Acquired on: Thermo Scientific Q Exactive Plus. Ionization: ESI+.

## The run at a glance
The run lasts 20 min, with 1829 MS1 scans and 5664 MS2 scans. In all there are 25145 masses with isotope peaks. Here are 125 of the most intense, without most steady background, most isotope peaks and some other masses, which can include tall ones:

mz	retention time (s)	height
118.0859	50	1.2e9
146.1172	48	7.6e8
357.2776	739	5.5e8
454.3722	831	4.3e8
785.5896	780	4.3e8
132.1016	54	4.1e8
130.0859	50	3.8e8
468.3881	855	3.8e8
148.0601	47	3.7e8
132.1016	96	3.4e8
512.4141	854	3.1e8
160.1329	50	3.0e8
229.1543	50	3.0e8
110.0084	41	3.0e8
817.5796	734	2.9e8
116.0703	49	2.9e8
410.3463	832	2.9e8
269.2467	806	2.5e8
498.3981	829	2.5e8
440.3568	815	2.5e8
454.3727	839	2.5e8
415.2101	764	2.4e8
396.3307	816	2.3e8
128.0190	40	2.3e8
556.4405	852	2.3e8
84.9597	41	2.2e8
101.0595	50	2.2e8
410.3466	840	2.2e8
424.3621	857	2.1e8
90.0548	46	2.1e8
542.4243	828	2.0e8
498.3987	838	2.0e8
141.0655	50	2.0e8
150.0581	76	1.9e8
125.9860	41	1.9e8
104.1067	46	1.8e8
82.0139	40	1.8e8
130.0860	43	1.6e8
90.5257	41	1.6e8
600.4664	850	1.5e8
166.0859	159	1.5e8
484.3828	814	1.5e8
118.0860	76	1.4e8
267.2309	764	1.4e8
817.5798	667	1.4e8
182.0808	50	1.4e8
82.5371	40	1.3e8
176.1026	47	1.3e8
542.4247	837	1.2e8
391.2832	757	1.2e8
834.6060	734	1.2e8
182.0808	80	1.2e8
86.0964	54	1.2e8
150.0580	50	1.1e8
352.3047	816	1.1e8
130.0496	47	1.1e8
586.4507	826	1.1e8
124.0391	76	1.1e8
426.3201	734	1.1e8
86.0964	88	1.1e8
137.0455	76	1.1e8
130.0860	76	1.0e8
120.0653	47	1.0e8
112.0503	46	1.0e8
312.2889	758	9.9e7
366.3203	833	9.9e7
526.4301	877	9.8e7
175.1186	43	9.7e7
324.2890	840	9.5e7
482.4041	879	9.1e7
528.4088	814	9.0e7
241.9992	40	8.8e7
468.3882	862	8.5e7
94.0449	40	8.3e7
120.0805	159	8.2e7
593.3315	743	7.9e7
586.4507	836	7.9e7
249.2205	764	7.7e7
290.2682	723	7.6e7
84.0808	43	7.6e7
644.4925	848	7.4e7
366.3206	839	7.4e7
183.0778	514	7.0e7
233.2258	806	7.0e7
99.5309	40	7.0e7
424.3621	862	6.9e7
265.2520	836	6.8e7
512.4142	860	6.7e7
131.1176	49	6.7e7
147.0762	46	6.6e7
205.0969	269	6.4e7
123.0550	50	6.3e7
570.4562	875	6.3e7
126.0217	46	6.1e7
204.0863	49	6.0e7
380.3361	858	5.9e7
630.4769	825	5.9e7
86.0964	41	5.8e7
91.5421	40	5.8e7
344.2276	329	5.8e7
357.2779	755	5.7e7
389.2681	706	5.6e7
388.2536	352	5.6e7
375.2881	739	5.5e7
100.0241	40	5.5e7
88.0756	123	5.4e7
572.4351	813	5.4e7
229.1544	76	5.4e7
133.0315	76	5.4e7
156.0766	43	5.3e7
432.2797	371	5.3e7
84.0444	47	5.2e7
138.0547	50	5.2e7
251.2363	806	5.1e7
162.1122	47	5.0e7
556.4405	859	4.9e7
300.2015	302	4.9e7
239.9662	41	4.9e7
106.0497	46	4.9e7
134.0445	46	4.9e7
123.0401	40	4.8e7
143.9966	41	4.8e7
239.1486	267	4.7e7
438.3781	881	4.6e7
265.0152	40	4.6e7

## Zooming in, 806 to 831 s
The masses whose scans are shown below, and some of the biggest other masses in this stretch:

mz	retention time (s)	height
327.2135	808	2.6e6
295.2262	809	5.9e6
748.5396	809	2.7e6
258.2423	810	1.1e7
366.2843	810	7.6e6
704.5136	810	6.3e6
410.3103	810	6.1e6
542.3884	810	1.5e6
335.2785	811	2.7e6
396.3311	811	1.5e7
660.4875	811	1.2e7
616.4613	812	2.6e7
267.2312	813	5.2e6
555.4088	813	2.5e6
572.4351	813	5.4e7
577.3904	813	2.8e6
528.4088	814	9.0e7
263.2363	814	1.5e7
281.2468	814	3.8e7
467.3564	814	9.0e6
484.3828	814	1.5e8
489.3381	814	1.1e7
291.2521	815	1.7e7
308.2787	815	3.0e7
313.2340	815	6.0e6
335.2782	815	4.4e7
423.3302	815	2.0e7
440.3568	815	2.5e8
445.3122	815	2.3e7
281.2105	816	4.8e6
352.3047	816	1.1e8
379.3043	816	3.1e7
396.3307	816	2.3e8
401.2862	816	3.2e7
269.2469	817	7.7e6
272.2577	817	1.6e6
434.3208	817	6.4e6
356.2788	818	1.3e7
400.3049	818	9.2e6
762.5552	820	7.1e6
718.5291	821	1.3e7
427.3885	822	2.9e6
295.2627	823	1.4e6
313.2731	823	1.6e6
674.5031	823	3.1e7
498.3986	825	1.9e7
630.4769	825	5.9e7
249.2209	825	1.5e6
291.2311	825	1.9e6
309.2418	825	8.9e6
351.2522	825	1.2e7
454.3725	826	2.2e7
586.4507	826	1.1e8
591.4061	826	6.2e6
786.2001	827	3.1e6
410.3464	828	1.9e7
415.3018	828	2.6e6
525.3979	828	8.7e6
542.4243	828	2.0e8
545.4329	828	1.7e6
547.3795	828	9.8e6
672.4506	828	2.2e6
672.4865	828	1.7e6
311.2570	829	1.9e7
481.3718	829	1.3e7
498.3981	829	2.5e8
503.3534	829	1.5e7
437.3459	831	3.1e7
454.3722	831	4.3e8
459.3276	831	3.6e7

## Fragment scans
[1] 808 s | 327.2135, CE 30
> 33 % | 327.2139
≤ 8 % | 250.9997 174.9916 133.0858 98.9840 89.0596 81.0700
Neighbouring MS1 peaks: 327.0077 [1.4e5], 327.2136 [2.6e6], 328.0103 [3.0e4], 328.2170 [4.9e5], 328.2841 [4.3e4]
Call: Ion C16H32NaO5+, likely [M+Na]+ of C16H32O5; structure open. Another ion of the same compound would help confirm this. (p = 0.92).
Annotated peaks: 327.2139 precursor | 89.0596 C4H9O2+ | 81.0700 C6H9+

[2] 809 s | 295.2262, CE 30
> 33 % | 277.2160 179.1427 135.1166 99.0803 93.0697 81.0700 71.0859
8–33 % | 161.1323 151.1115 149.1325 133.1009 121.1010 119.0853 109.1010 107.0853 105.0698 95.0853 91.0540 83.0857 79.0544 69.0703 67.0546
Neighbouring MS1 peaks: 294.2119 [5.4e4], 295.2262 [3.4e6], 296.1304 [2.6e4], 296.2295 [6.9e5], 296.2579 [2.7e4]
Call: Ion C18H31O3+, likely [M+H]+ of C18H30O3; structure open. (p = 0.95). Class: Fatty Acyls.
Annotated peaks: 277.2160 C18H29O2+ (loss of H2O) | 179.1427 C12H19O+ | 161.1323 C12H17+ | 151.1115 C10H15O+ | 149.1325 C11H17+ | 135.1166 C10H15+ | 121.1010 C9H13+ | 119.0853 C9H11+ | 109.1010 C8H13+ | 107.0853 C8H11+ | 105.0698 C8H9+ | 99.0803 C6H11O+ | 95.0853 C7H11+ | 93.0697 C7H9+ | 91.0540 C7H7+ | 83.0857 C6H11+ | 81.0700 C6H9+ | 79.0544 C6H7+ | 71.0859 C5H11+ | 69.0703 C5H9+ | 67.0546 C5H7+

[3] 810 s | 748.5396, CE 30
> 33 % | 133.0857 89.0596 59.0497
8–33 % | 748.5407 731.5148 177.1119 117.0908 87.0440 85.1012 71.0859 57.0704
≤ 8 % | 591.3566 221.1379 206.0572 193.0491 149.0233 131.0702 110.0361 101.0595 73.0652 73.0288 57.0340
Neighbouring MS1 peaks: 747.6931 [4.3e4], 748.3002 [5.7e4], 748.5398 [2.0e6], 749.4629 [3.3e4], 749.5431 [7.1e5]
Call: [M+NH4]+ of C36H74O14; a weak lead is CCCCCCCCCCOCCOCCOCCOCCOCCOCCOCCOCCOCCOCCOCCOCCOCCO or something close to it. (p = 0.57). Class: Organooxygen compounds.
Annotated peaks: 748.5407 precursor | 731.5148 C36H75O14+ (loss of NH3) | 193.0491 C10H9O4+ | 177.1119 C8H17O4+ | 149.0233 C8H5O3+ | 131.0702 C6H11O3+ | 117.0908 C6H13O2+ | 101.0595 C5H9O2+ | 89.0596 C4H9O2+ | 87.0440 C4H7O2+ | 85.1012 C6H13+ | 73.0652 C4H9O+ | 73.0288 C3H5O2+ | 71.0859 C5H11+ | 59.0497 C3H7O+ | 57.0704 C4H9+ | 57.0340 C3H5O+

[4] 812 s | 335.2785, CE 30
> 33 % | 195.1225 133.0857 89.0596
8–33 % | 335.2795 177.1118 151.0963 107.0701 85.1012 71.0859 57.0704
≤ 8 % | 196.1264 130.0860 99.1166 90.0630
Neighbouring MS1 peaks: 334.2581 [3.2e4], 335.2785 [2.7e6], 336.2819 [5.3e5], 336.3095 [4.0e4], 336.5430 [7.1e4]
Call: Composition C18H39O5+; not identified further. (p = 1.00). Class: Organooxygen compounds.
Annotated peaks: 335.2795 precursor | 195.1225 C8H19O5+ | 151.0963 C6H15O4+ | 107.0701 C4H11O3+ | 85.1012 C6H13+ | 71.0859 C5H11+ | 57.0704 C4H9+

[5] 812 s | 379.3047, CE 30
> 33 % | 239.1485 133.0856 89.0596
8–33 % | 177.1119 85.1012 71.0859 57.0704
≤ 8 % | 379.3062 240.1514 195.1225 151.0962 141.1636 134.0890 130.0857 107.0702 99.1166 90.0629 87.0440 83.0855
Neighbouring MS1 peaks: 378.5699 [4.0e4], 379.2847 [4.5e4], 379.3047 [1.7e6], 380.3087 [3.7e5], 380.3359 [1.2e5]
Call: Composition C20H43O6+; not identified further. (p = 1.00). Class: Organooxygen compounds.
Annotated peaks: 379.3062 precursor | 239.1485 C10H23O6+ | 195.1225 C8H19O5+ | 177.1119 C8H17O4+ | 151.0962 C6H15O4+ | 107.0702 C4H11O3+ | 89.0596 C4H9O2+ | 85.1012 C6H13+ | 71.0859 C5H11+ | 57.0704 C4H9+

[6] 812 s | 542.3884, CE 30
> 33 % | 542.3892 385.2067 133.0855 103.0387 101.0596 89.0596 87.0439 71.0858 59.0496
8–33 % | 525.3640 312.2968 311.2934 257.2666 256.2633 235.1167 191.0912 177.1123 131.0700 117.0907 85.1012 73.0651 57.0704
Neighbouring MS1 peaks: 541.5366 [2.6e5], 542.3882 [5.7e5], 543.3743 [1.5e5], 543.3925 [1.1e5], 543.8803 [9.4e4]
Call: Composition C26H56NO10+; not identified further. (p = 0.98). Class: Carboxylic acids and derivatives.
Annotated peaks: 542.3892 precursor | 525.3640 C26H53O10+ (loss of NH3) | 385.2067 C16H33O10+ | 256.2633 C16H34NO+ | 235.1167 C10H19O6+ | 191.0912 C8H15O5+ | 177.1123 C8H17O4+ | 131.0700 C6H11O3+ | 117.0907 C6H13O2+ | 103.0387 C4H7O3+ | 101.0596 C5H9O2+ | 89.0596 C4H9O2+ | 87.0439 C4H7O2+ | 85.1012 C6H13+ | 73.0651 C4H9O+ | 71.0858 C5H11+ | 59.0496 C3H7O+ | 57.0704 C4H9+

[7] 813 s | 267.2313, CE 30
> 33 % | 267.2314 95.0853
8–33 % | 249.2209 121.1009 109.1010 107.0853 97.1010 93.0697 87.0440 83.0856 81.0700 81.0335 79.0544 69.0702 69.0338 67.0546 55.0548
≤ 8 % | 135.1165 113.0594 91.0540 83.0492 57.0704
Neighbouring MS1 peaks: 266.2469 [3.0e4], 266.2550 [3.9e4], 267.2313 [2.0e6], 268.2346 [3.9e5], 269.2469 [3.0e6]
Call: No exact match. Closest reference: FA 18:1 ([M+H-H2O]+ 265.2526), shifted by +1.9793 (+O -CH2). 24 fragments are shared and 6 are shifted. Ion formula C17H31O2+. The formula is firmer than the structure.
Annotated peaks: 267.2314 precursor | 249.2209 C17H29O+ (loss of H2O) | 135.1165 C10H15+ | 121.1009 C9H13+ | 113.0594 C6H9O2+ | 109.1010 C8H13+ | 107.0853 C8H11+ | 97.1010 C7H13+ | 95.0853 C7H11+ | 93.0697 C7H9+ | 91.0540 C7H7+ | 87.0440 C4H7O2+ | 83.0856 C6H11+ | 83.0492 C5H7O+ | 81.0700 C6H9+ | 81.0335 C5H5O+ | 79.0544 C6H7+ | 69.0702 C5H9+ | 69.0338 C4H5O+ | 67.0546 C5H7+ | 57.0704 C4H9+ | 55.0548 C4H7+

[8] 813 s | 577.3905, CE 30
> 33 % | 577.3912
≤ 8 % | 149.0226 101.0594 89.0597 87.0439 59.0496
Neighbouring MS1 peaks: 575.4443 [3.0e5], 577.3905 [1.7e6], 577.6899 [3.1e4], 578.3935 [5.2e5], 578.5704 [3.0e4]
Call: Ion C28H58NaO10+, likely [M+Na]+ of C28H58O10; structure open. (p = 0.92). Class: Organooxygen compounds. Another ion of the same compound would help confirm this.
Annotated peaks: 577.3912 precursor | 149.0226 C8H5O3+ | 101.0594 C5H9O2+ | 89.0597 C4H9O2+ | 87.0439 C4H7O2+ | 59.0496 C3H7O+

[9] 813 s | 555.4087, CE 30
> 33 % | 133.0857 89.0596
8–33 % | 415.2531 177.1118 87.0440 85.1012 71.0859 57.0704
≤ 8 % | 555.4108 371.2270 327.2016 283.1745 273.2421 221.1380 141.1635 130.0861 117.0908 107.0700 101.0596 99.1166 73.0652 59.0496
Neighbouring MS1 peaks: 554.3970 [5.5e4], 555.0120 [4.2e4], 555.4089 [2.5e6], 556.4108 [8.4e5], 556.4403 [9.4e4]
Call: Elutes with scan 8, and together they fit one molecule, C28H58O10, as [M+Na]+ there and [M+H]+ here. [M+H]+ of C28H58O10; a weak lead is CCCCCCCCCCOCCOCCOCCOCCOCCOCCOCCOCCOCCO or something close to it. (p = 0.51). Class: Organooxygen compounds.
Annotated peaks: 555.4108 precursor | 415.2531 C18H39O10+ | 221.1380 C10H21O5+ | 177.1118 C8H17O4+ | 141.1635 C10H21+ | 117.0908 C6H13O2+ | 89.0596 C4H9O2+ | 87.0440 C4H7O2+ | 85.1012 C6H13+ | 71.0859 C5H11+ | 59.0496 C3H7O+ | 57.0704 C4H9+

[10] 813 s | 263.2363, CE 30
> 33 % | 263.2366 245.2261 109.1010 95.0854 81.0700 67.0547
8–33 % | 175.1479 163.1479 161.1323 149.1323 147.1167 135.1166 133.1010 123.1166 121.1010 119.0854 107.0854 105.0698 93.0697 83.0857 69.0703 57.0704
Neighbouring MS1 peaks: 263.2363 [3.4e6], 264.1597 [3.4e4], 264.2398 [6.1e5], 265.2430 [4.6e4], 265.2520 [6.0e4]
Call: Composition C18H31O+; not identified further. (p = 1.00). Class: Fatty Acyls.
Annotated peaks: 263.2366 precursor | 245.2261 C18H29+ (loss of H2O) | 175.1479 C13H19+ (loss of C5H12O) | 163.1479 C12H19+ | 161.1323 C12H17+ | 149.1323 C11H17+ | 147.1167 C11H15+ | 135.1166 C10H15+ | 123.1166 C9H15+ | 121.1010 C9H13+ | 119.0854 C9H11+ | 109.1010 C8H13+ | 107.0854 C8H11+ | 105.0698 C8H9+ | 95.0854 C7H11+ | 93.0697 C7H9+ | 83.0857 C6H11+ | 81.0700 C6H9+ | 69.0703 C5H9+ | 67.0547 C5H7+ | 57.0704 C4H9+

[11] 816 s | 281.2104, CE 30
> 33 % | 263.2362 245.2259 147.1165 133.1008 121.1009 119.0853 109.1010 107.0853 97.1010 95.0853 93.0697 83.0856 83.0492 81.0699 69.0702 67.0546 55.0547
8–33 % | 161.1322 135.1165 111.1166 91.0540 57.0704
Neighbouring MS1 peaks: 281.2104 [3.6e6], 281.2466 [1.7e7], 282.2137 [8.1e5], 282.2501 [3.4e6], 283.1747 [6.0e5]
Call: Candidate ion formulas, none certain: C17H29O3+, score 0.96. Assuming C17H29O3+: peaks explained: 161.1322 C12H17+, 147.1165 C11H15+, 135.1165 C10H15+, 121.1009 C9H13+, 119.0853 C9H11+, 111.1166 C8H15+, 109.1010 C8H13+, 107.0853 C8H11+, 97.1010 C7H13+, 95.0853 C7H11+, 93.0697 C7H9+, 91.0540 C7H7+, 83.0856 C6H11+, 83.0492 C5H7O+, 81.0699 C6H9+, 69.0702 C5H9+, 67.0546 C5H7+, 57.0704 C4H9+, 55.0547 C4H7+. The spectrum may be mixed.

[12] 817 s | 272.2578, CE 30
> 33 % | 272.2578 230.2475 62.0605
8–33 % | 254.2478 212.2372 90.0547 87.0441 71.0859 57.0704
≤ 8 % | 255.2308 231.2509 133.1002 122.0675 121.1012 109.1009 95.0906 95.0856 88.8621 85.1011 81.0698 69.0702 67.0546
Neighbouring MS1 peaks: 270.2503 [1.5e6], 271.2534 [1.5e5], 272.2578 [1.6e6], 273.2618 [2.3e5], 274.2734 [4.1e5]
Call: NAE 14:0, C16H33NO2, [M+H]+; N-acylethanolamine by its class-specific fragments.
Annotated peaks: 272.2578 precursor | 255.2308 C16H31O2+ (loss of NH3) | 254.2478 C16H32NO+ (loss of H2O) | 230.2475 C14H32NO+ (loss of C2H2O) | 212.2372 C14H30N+ (loss of C2H4O2) | 95.0856 C7H11+ | 90.0547 C3H8NO2+ | 87.0441 C4H7O2+ | 85.1011 C6H13+ | 81.0698 C6H9+ | 71.0859 C5H11+ | 62.0605 C2H8NO+ | 57.0704 C4H9+

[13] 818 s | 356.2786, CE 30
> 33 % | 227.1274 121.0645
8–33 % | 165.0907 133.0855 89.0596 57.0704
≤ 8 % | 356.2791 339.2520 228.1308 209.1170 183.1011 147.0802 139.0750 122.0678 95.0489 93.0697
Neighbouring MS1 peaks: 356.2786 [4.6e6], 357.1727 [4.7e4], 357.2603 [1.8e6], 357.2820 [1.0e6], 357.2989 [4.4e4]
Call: Composition C20H38NO4+; not identified further. (p = 1.00). Class: Benzene and substituted derivatives.
Annotated peaks: 356.2791 precursor | 227.1274 C12H19O4+ | 165.0907 C10H13O2+ | 121.0645 C8H9O+ | 93.0697 C7H9+ | 57.0704 C4H9+

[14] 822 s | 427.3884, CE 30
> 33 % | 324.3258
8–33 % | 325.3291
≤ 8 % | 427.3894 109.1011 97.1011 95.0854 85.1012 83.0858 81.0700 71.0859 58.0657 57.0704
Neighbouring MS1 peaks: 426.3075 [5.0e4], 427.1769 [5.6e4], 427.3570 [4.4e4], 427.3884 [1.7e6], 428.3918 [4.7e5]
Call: [M+H]+ of C25H50N2O3; a weak lead is carboxymethyl-dimethyl-[3-(octadecanoylamino)propyl]azanium, CCCCCCCCCCCCCCCCCC(=O)NCCC[N+](C)(C)CC(=O)[O-] or something close to it. (p = 0.53). Class: Carboxylic acids and derivatives.
Annotated peaks: 427.3894 precursor | 324.3258 C21H42NO+ | 57.0704 C4H9+

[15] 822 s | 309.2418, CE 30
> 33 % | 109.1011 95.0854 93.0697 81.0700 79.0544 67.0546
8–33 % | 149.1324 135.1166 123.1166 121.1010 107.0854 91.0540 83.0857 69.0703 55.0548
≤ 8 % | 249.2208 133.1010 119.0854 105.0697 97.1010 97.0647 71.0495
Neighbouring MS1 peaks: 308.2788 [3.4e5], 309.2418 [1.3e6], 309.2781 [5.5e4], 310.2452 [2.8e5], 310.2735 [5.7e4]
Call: Composition C19H33O3+; not identified further. (p = 1.00).
Annotated peaks: 249.2208 C17H29O+ (loss of C2H4O2) | 149.1324 C11H17+ | 135.1166 C10H15+ | 123.1166 C9H15+ | 121.1010 C9H13+ | 119.0854 C9H11+ | 109.1011 C8H13+ | 107.0854 C8H11+ | 105.0697 C8H9+ | 97.1010 C7H13+ | 97.0647 C6H9O+ | 95.0854 C7H11+ | 93.0697 C7H9+ | 91.0540 C7H7+ | 83.0857 C6H11+ | 81.0700 C6H9+ | 79.0544 C6H7+ | 71.0495 C4H7O+ | 69.0703 C5H9+ | 67.0546 C5H7+ | 55.0548 C4H7+

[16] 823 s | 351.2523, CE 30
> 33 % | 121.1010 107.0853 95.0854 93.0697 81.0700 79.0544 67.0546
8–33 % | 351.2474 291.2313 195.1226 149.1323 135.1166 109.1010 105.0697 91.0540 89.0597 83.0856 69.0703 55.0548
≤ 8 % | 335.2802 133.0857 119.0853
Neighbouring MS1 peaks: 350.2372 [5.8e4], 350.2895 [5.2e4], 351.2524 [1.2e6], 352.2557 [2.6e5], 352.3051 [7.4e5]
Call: Composition C21H35O4+; not identified further. (p = 0.96).
Annotated peaks: 291.2313 C19H31O2+ (loss of C2H4O2) | 149.1323 C11H17+ | 135.1166 C10H15+ | 121.1010 C9H13+ | 119.0853 C9H11+ | 109.1010 C8H13+ | 107.0853 C8H11+ | 105.0697 C8H9+ | 95.0854 C7H11+ | 93.0697 C7H9+ | 91.0540 C7H7+ | 83.0856 C6H11+ | 81.0700 C6H9+ | 79.0544 C6H7+ | 69.0703 C5H9+ | 67.0546 C5H7+ | 55.0548 C4H7+

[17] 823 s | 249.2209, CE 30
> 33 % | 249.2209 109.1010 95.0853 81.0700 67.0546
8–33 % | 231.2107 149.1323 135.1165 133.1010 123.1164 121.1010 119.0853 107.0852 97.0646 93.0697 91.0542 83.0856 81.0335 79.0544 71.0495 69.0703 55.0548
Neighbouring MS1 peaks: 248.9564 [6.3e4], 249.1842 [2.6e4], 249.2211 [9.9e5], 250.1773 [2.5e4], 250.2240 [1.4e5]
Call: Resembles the [M+H-H2O]+ spectrum of FA 18:2 (m/z 263.2369); the precursor differs by -CH2. 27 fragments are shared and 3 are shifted. Ion formula C17H29O+.
Annotated peaks: 249.2209 precursor | 149.1323 C11H17+ | 135.1165 C10H15+ | 123.1164 C9H15+ | 121.1010 C9H13+ | 119.0853 C9H11+ | 109.1010 C8H13+ | 107.0852 C8H11+ | 97.0646 C6H9O+ | 95.0853 C7H11+ | 93.0697 C7H9+ | 91.0542 C7H7+ | 83.0856 C6H11+ | 81.0700 C6H9+ | 81.0335 C5H5O+ | 79.0544 C6H7+ | 71.0495 C4H7O+ | 69.0703 C5H9+ | 67.0546 C5H7+ | 55.0548 C4H7+

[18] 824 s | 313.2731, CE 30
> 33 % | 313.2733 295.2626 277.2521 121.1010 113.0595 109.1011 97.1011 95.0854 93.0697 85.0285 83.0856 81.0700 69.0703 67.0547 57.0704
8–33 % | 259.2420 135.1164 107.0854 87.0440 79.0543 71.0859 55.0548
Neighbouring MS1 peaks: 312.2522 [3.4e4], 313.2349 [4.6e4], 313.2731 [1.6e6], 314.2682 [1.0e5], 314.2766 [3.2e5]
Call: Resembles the [M+H-H2O]+ spectrum of 16-hydroxypalmitic acid (O=C(O)CCCCCCCCCCCCCCCO, m/z 255.2319); the precursor differs by +C3H6O. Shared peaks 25, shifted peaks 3. That gives C19H37O3+. Treat the relationship as a lead only.
Annotated peaks: 313.2733 precursor | 295.2626 C19H35O2+ (loss of H2O) | 277.2521 C19H33O+ (loss of 2 H2O) | 135.1164 C10H15+ | 121.1010 C9H13+ | 113.0595 C6H9O2+ | 109.1011 C8H13+ | 107.0854 C8H11+ | 97.1011 C7H13+ | 95.0854 C7H11+ | 93.0697 C7H9+ | 83.0856 C6H11+ | 81.0700 C6H9+ | 79.0543 C6H7+ | 71.0859 C5H11+ | 69.0703 C5H9+ | 67.0547 C5H7+ | 57.0704 C4H9+ | 55.0548 C4H7+

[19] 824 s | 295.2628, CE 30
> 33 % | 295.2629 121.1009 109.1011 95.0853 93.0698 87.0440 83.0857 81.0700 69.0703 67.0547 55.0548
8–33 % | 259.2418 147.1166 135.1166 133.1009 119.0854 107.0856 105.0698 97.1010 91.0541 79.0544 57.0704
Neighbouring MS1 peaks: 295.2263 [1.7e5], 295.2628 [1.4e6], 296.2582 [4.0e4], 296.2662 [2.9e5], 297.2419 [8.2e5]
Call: Comes out with scan 18, which has this ion among its fragments, so it may be a piece broken off in the ion source. Without that clue: Composition C19H35O2+; not identified further. (p = 0.99).
Annotated peaks: 295.2629 precursor | 259.2418 C19H31+ (loss of 2 H2O) | 147.1166 C11H15+ | 135.1166 C10H15+ | 121.1009 C9H13+ | 119.0854 C9H11+ | 109.1011 C8H13+ | 107.0856 C8H11+ | 105.0698 C8H9+ | 97.1010 C7H13+ | 95.0853 C7H11+ | 93.0698 C7H9+ | 91.0541 C7H7+ | 87.0440 C4H7O2+ | 83.0857 C6H11+ | 81.0700 C6H9+ | 79.0544 C6H7+ | 69.0703 C5H9+ | 67.0547 C5H7+ | 57.0704 C4H9+ | 55.0548 C4H7+

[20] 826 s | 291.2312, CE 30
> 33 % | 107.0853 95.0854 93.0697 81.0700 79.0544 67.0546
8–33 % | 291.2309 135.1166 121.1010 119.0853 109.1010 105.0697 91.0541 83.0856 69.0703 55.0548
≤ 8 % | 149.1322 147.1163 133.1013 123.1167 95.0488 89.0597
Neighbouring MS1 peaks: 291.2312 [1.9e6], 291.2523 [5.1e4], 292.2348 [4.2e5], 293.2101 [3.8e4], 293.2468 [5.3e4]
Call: Comes out with scan 16, which has this ion among its fragments, so it may be a piece formed before the scan. Going by this scan only: Composition C19H31O2+; not identified further. (p = 1.00).
Annotated peaks: 291.2309 precursor | 149.1322 C11H17+ | 147.1163 C11H15+ | 135.1166 C10H15+ | 123.1167 C9H15+ | 121.1010 C9H13+ | 119.0853 C9H11+ | 109.1010 C8H13+ | 107.0853 C8H11+ | 105.0697 C8H9+ | 95.0854 C7H11+ | 95.0488 C6H7O+ | 93.0697 C7H9+ | 91.0541 C7H7+ | 83.0856 C6H11+ | 81.0700 C6H9+ | 79.0544 C6H7+ | 69.0703 C5H9+ | 67.0546 C5H7+ | 55.0548 C4H7+

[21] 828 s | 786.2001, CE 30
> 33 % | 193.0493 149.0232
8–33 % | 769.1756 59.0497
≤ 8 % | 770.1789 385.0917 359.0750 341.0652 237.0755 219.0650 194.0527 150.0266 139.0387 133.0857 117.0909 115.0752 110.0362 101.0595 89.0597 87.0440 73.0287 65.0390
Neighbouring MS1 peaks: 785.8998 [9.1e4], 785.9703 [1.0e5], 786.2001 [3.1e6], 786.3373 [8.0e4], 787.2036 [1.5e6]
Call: [M+NH4]+ of C40H32O16, probably O=C1OCCOC(=O)c2ccc(cc2)C(=O)OCCOC(=O)c2ccc(cc2)C(=O)OCCOC(=O)c2ccc(cc2)C(=O)OCCOC(=O)c2ccc1cc2. (p = 0.74).
Annotated peaks: 769.1756 C40H33O16+ (loss of NH3) | 385.0917 C20H17O8+ | 193.0493 C10H9O4+ | 149.0232 C8H5O3+ | 89.0597 C4H9O2+ | 59.0497 C3H7O+
Candidates for C40H32O16 [M+NH4]+, with the chance of each: O=C1OCCOC(=O)c2ccc(cc2)C(=O)OCCOC(=O)c2ccc(cc2)C(=O)OCCOC(=O)c2ccc(cc2)C(=O)OCCOC(=O)c2ccc1cc2: 0.74 | none of these: 0.26

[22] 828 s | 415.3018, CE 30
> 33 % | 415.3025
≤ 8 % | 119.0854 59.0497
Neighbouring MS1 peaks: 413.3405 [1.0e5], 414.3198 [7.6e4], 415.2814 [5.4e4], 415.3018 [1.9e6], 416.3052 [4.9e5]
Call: Ion C21H44NaO6+, likely [M+Na]+ of C21H44O6; structure open. (p = 0.91). Class: Organooxygen compounds. Another ion of the same compound would help confirm this.
Annotated peaks: 415.3025 precursor | 119.0854 C9H11+ | 59.0497 C3H7O+

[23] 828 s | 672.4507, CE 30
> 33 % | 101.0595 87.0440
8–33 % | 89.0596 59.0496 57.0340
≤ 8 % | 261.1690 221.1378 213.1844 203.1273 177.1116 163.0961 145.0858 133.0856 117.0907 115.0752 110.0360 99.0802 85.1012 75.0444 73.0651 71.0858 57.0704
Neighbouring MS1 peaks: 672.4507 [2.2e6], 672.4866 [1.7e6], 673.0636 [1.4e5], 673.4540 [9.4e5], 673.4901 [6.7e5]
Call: Ion formula probably C32H66NO13+. The call may need more than this one scan. (p = 0.60).
Annotated peaks: 203.1273 C10H19O4+ | 117.0907 C6H13O2+ | 101.0595 C5H9O2+ | 89.0596 C4H9O2+ | 87.0440 C4H7O2+ | 85.1012 C6H13+ | 71.0858 C5H11+ | 59.0496 C3H7O+ | 57.0704 C4H9+ | 57.0340 C3H5O+

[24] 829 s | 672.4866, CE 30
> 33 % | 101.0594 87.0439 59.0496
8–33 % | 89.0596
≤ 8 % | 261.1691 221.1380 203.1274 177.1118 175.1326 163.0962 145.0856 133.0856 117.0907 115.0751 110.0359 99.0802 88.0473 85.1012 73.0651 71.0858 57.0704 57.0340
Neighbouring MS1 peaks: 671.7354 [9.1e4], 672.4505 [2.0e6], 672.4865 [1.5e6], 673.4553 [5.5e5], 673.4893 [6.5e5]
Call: Candidate ion formulas, none certain: C37H72NO5P2+, score 0.38. Fragments with one fitting formula: 117.0907 C6H13O2+, 101.0594 C5H9O2+, 89.0596 C4H9O2+, 87.0439 C4H7O2+, 59.0496 C3H7O+, 57.0340 C3H5O+. The spectrum may be mixed.

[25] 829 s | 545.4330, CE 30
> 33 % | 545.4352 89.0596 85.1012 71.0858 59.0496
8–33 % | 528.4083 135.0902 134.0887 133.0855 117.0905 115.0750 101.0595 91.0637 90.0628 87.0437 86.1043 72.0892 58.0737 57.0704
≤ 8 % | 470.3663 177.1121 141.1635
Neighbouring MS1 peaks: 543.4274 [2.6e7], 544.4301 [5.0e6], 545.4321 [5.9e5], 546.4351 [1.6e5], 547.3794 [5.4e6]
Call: Fragments with one fitting formula: 141.1635 C10H21+, 115.0750 C6H11O2+, 101.0595 C5H9O2+, 89.0596 C4H9O2+, 87.0437 C4H7O2+, 85.1012 C6H13+, 71.0858 C5H11+, 59.0496 C3H7O+, 57.0704 C4H9+. Commonly read as 89.0596 (polyethylene glycol unit), though other structures fit.

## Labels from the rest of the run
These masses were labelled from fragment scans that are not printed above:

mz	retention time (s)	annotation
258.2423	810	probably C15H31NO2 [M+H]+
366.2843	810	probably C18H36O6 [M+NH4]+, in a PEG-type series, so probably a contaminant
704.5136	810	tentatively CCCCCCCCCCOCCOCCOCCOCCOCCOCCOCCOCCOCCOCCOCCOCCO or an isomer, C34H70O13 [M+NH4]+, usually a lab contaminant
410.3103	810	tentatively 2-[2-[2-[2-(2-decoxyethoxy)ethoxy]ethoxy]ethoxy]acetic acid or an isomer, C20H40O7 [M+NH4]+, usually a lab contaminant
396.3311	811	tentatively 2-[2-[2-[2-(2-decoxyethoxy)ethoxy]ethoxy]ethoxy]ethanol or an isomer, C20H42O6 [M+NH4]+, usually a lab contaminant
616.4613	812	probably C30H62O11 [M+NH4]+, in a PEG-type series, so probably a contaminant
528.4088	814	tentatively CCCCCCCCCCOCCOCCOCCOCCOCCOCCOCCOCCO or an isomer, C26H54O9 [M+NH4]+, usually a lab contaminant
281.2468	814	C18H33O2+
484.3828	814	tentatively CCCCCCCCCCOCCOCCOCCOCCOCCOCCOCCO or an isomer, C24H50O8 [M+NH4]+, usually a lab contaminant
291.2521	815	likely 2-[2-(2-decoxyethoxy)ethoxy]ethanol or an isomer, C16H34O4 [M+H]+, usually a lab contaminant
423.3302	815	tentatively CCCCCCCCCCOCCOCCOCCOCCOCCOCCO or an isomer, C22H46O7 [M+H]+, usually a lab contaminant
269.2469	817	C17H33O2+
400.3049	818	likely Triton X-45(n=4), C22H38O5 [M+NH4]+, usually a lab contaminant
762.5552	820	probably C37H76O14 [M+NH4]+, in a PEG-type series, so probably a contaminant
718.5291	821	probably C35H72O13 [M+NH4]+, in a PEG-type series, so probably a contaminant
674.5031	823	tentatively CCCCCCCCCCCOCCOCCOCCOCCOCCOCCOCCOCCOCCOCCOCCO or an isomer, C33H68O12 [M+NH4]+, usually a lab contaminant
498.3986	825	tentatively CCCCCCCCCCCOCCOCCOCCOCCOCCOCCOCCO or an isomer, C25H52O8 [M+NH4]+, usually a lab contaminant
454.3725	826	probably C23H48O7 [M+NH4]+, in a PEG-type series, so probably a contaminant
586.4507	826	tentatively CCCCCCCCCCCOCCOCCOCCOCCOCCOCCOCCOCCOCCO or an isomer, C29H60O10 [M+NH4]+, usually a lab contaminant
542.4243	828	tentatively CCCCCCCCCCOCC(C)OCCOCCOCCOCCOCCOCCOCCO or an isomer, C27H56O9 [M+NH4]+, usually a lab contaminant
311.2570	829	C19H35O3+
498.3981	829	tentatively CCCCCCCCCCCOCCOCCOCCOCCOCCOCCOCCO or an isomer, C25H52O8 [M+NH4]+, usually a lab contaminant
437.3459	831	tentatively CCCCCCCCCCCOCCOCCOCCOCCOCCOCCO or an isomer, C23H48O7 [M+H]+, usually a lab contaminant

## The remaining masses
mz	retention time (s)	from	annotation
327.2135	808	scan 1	probably C16H32O5 [M+Na]+
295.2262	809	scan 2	probably C18H30O3 [M+H]+
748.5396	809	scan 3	tentatively CCCCCCCCCCOCCOCCOCCOCCOCCOCCOCCOCCOCCOCCOCCOCCOCCO or an isomer, C36H74O14 [M+NH4]+, usually a lab contaminant
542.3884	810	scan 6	C26H56NO10+
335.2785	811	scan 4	C18H39O5+
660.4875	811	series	probably an ethoxylated polymer, in a series with steps of C2H4O
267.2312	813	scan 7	C17H31O2+
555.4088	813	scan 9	tentatively CCCCCCCCCCOCCOCCOCCOCCOCCOCCOCCOCCOCCO or an isomer, C28H58O10 [M+H]+, usually a lab contaminant
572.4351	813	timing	probably [M+NH4]+ of the molecule that gives 555.4088 (tentatively CCCCCCCCCCOCCOCCOCCOCCOCCOCCOCCOCCOCCO or an isomer), usually a lab contaminant
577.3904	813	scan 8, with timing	probably [M+Na]+ of the molecule that gives 555.4088 (tentatively CCCCCCCCCCOCCOCCOCCOCCOCCOCCOCCOCCOCCO or an isomer), usually a lab contaminant
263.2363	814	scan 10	C18H31O+
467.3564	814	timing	probably [M+H]+ of the molecule that gives 484.3828 (tentatively CCCCCCCCCCOCCOCCOCCOCCOCCOCCOCCO or an isomer), usually a lab contaminant
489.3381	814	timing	probably [M+Na]+ of the molecule that gives 484.3828 (tentatively CCCCCCCCCCOCCOCCOCCOCCOCCOCCOCCO or an isomer), usually a lab contaminant
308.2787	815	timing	probably [M+NH4]+ of the molecule that gives 291.2521 (likely 2-[2-(2-decoxyethoxy)ethoxy]ethanol or an isomer), usually a lab contaminant
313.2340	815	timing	probably [M+Na]+ of the molecule that gives 291.2521 (likely 2-[2-(2-decoxyethoxy)ethoxy]ethanol or an isomer), usually a lab contaminant
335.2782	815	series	probably an ethoxylated polymer, in a series with steps of C2H4O
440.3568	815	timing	probably [M+NH4]+ of the molecule that gives 423.3302 (tentatively CCCCCCCCCCOCCOCCOCCOCCOCCOCCO or an isomer), usually a lab contaminant
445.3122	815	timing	probably [M+Na]+ of the molecule that gives 423.3302 (tentatively CCCCCCCCCCOCCOCCOCCOCCOCCOCCO or an isomer), usually a lab contaminant
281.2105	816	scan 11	unassigned
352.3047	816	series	probably an ethoxylated polymer, in a series with steps of C2H4O
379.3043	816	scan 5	C20H43O6+, which with 401.2862 and 396.3307 fits [M+H]+ of C20H42O6, in a PEG-type series, so probably a contaminant
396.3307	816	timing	probably [M+NH4]+ of the molecule that gives 379.3043 (C20H42O6), in a PEG-type series, so probably a contaminant
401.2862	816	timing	probably [M+Na]+ of the molecule that gives 379.3043 (C20H42O6), in a PEG-type series, so probably a contaminant
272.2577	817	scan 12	NAE 14:0, C16H33NO2 [M+H]+
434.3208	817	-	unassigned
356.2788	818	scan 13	C20H38NO4+
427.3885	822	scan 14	tentatively carboxymethyl-dimethyl-[3-(octadecanoylamino)propyl]azanium or an isomer, C25H50N2O3 [M+H]+, usually a lab contaminant
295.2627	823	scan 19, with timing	C19H35O2+, probably an in-source fragment of the molecule that gives 313.2731 (C19H37O3+)
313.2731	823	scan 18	C19H37O3+
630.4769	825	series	probably an ethoxylated polymer, in a series with steps of C2H4O
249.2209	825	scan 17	C17H29O+
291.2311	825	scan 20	C19H31O2+
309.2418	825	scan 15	C19H33O3+
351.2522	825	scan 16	C21H35O4+
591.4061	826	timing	probably [M+Na]+ of the molecule that gives 586.4507 (tentatively CCCCCCCCCCCOCCOCCOCCOCCOCCOCCOCCOCCOCCO or an isomer), usually a lab contaminant
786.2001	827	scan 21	likely O=C1OCCOC(=O)c2ccc(cc2)C(=O)OCCOC(=O)c2ccc(cc2)C(=O)OCCOC(=O)c2ccc(cc2)C(=O)OCCOC(=O)c2ccc1cc2, C40H32O16 [M+NH4]+, usually a lab contaminant
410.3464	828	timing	probably [M+NH4]+ of the molecule that gives 415.3018 (C21H44O6), in a PEG-type series, so probably a contaminant
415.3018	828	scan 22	probably C21H44O6 [M+Na]+, in a PEG-type series, so probably a contaminant
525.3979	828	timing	probably [M+H]+ of the molecule that gives 542.4243 (tentatively CCCCCCCCCCOCC(C)OCCOCCOCCOCCOCCOCCOCCO or an isomer), usually a lab contaminant
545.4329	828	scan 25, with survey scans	probably an isotope peak of 542.4243
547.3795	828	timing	probably [M+Na]+ of the molecule that gives 542.4243 (tentatively CCCCCCCCCCOCC(C)OCCOCCOCCOCCOCCOCCOCCO or an isomer), usually a lab contaminant
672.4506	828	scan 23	tentatively C32H66NO13+
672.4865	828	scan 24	unassigned
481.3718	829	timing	probably [M+H]+ of the molecule that gives 498.3981 (tentatively CCCCCCCCCCCOCCOCCOCCOCCOCCOCCOCCO or an isomer), usually a lab contaminant
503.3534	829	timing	probably [M+Na]+ of the molecule that gives 498.3981 (tentatively CCCCCCCCCCCOCCOCCOCCOCCOCCOCCOCCO or an isomer), usually a lab contaminant
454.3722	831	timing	probably [M+NH4]+ of the molecule that gives 437.3459 (tentatively CCCCCCCCCCCOCCOCCOCCOCCOCCOCCO or an isomer), usually a lab contaminant
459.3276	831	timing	probably [M+Na]+ of the molecule that gives 437.3459 (tentatively CCCCCCCCCCCOCCOCCOCCOCCOCCOCCO or an isomer), usually a lab contaminant

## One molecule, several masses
- At 813 s, 3 masses probably come from one molecule, tentatively CCCCCCCCCCOCCOCCOCCOCCOCCOCCOCCOCCOCCO or an isomer (C28H58O10), usually a lab contaminant: 555.4088 [M+H]+, 577.3904 [M+Na]+ and 572.4351 [M+NH4]+.
- At 814 s, 3 masses probably come from one molecule, tentatively CCCCCCCCCCOCCOCCOCCOCCOCCOCCOCCO or an isomer (C24H50O8), usually a lab contaminant: 484.3828 [M+NH4]+, 467.3564 [M+H]+ and 489.3381 [M+Na]+.
- At 815 s, 3 masses probably come from one molecule, likely 2-[2-(2-decoxyethoxy)ethoxy]ethanol or an isomer (C16H34O4), usually a lab contaminant: 291.2521 [M+H]+, 313.2340 [M+Na]+ and 308.2787 [M+NH4]+.
- At 815 s, 3 masses probably come from one molecule, tentatively CCCCCCCCCCOCCOCCOCCOCCOCCOCCO or an isomer (C22H46O7), usually a lab contaminant: 423.3302 [M+H]+, 445.3122 [M+Na]+ and 440.3568 [M+NH4]+.
- At 816 s, 3 masses probably come from one molecule, C20H42O6, in a PEG-type series, so probably a contaminant: 379.3043 [M+H]+, 401.2862 [M+Na]+ and 396.3307 [M+NH4]+.
- At 826 s, 2 masses probably come from one molecule, tentatively CCCCCCCCCCCOCCOCCOCCOCCOCCOCCOCCOCCOCCO or an isomer (C29H60O10), usually a lab contaminant: 586.4507 [M+NH4]+ and 591.4061 [M+Na]+.
- At 828 s, 3 masses probably come from one molecule, tentatively CCCCCCCCCCOCC(C)OCCOCCOCCOCCOCCOCCOCCO or an isomer (C27H56O9), usually a lab contaminant: 542.4243 [M+NH4]+, 525.3979 [M+H]+ and 547.3795 [M+Na]+.
- At 828 s, 2 masses probably come from one molecule, C21H44O6, in a PEG-type series, so probably a contaminant: 415.3018 [M+Na]+ and 410.3464 [M+NH4]+.
- At 829 s, 3 masses probably come from one molecule, tentatively CCCCCCCCCCCOCCOCCOCCOCCOCCOCCOCCO or an isomer (C25H52O8), usually a lab contaminant: 498.3981 [M+NH4]+, 481.3718 [M+H]+ and 503.3534 [M+Na]+.
- At 831 s, 3 masses probably come from one molecule, tentatively CCCCCCCCCCCOCCOCCOCCOCCOCCOCCO or an isomer (C23H48O7), usually a lab contaminant: 437.3459 [M+H]+, 459.3276 [M+Na]+ and 454.3722 [M+NH4]+.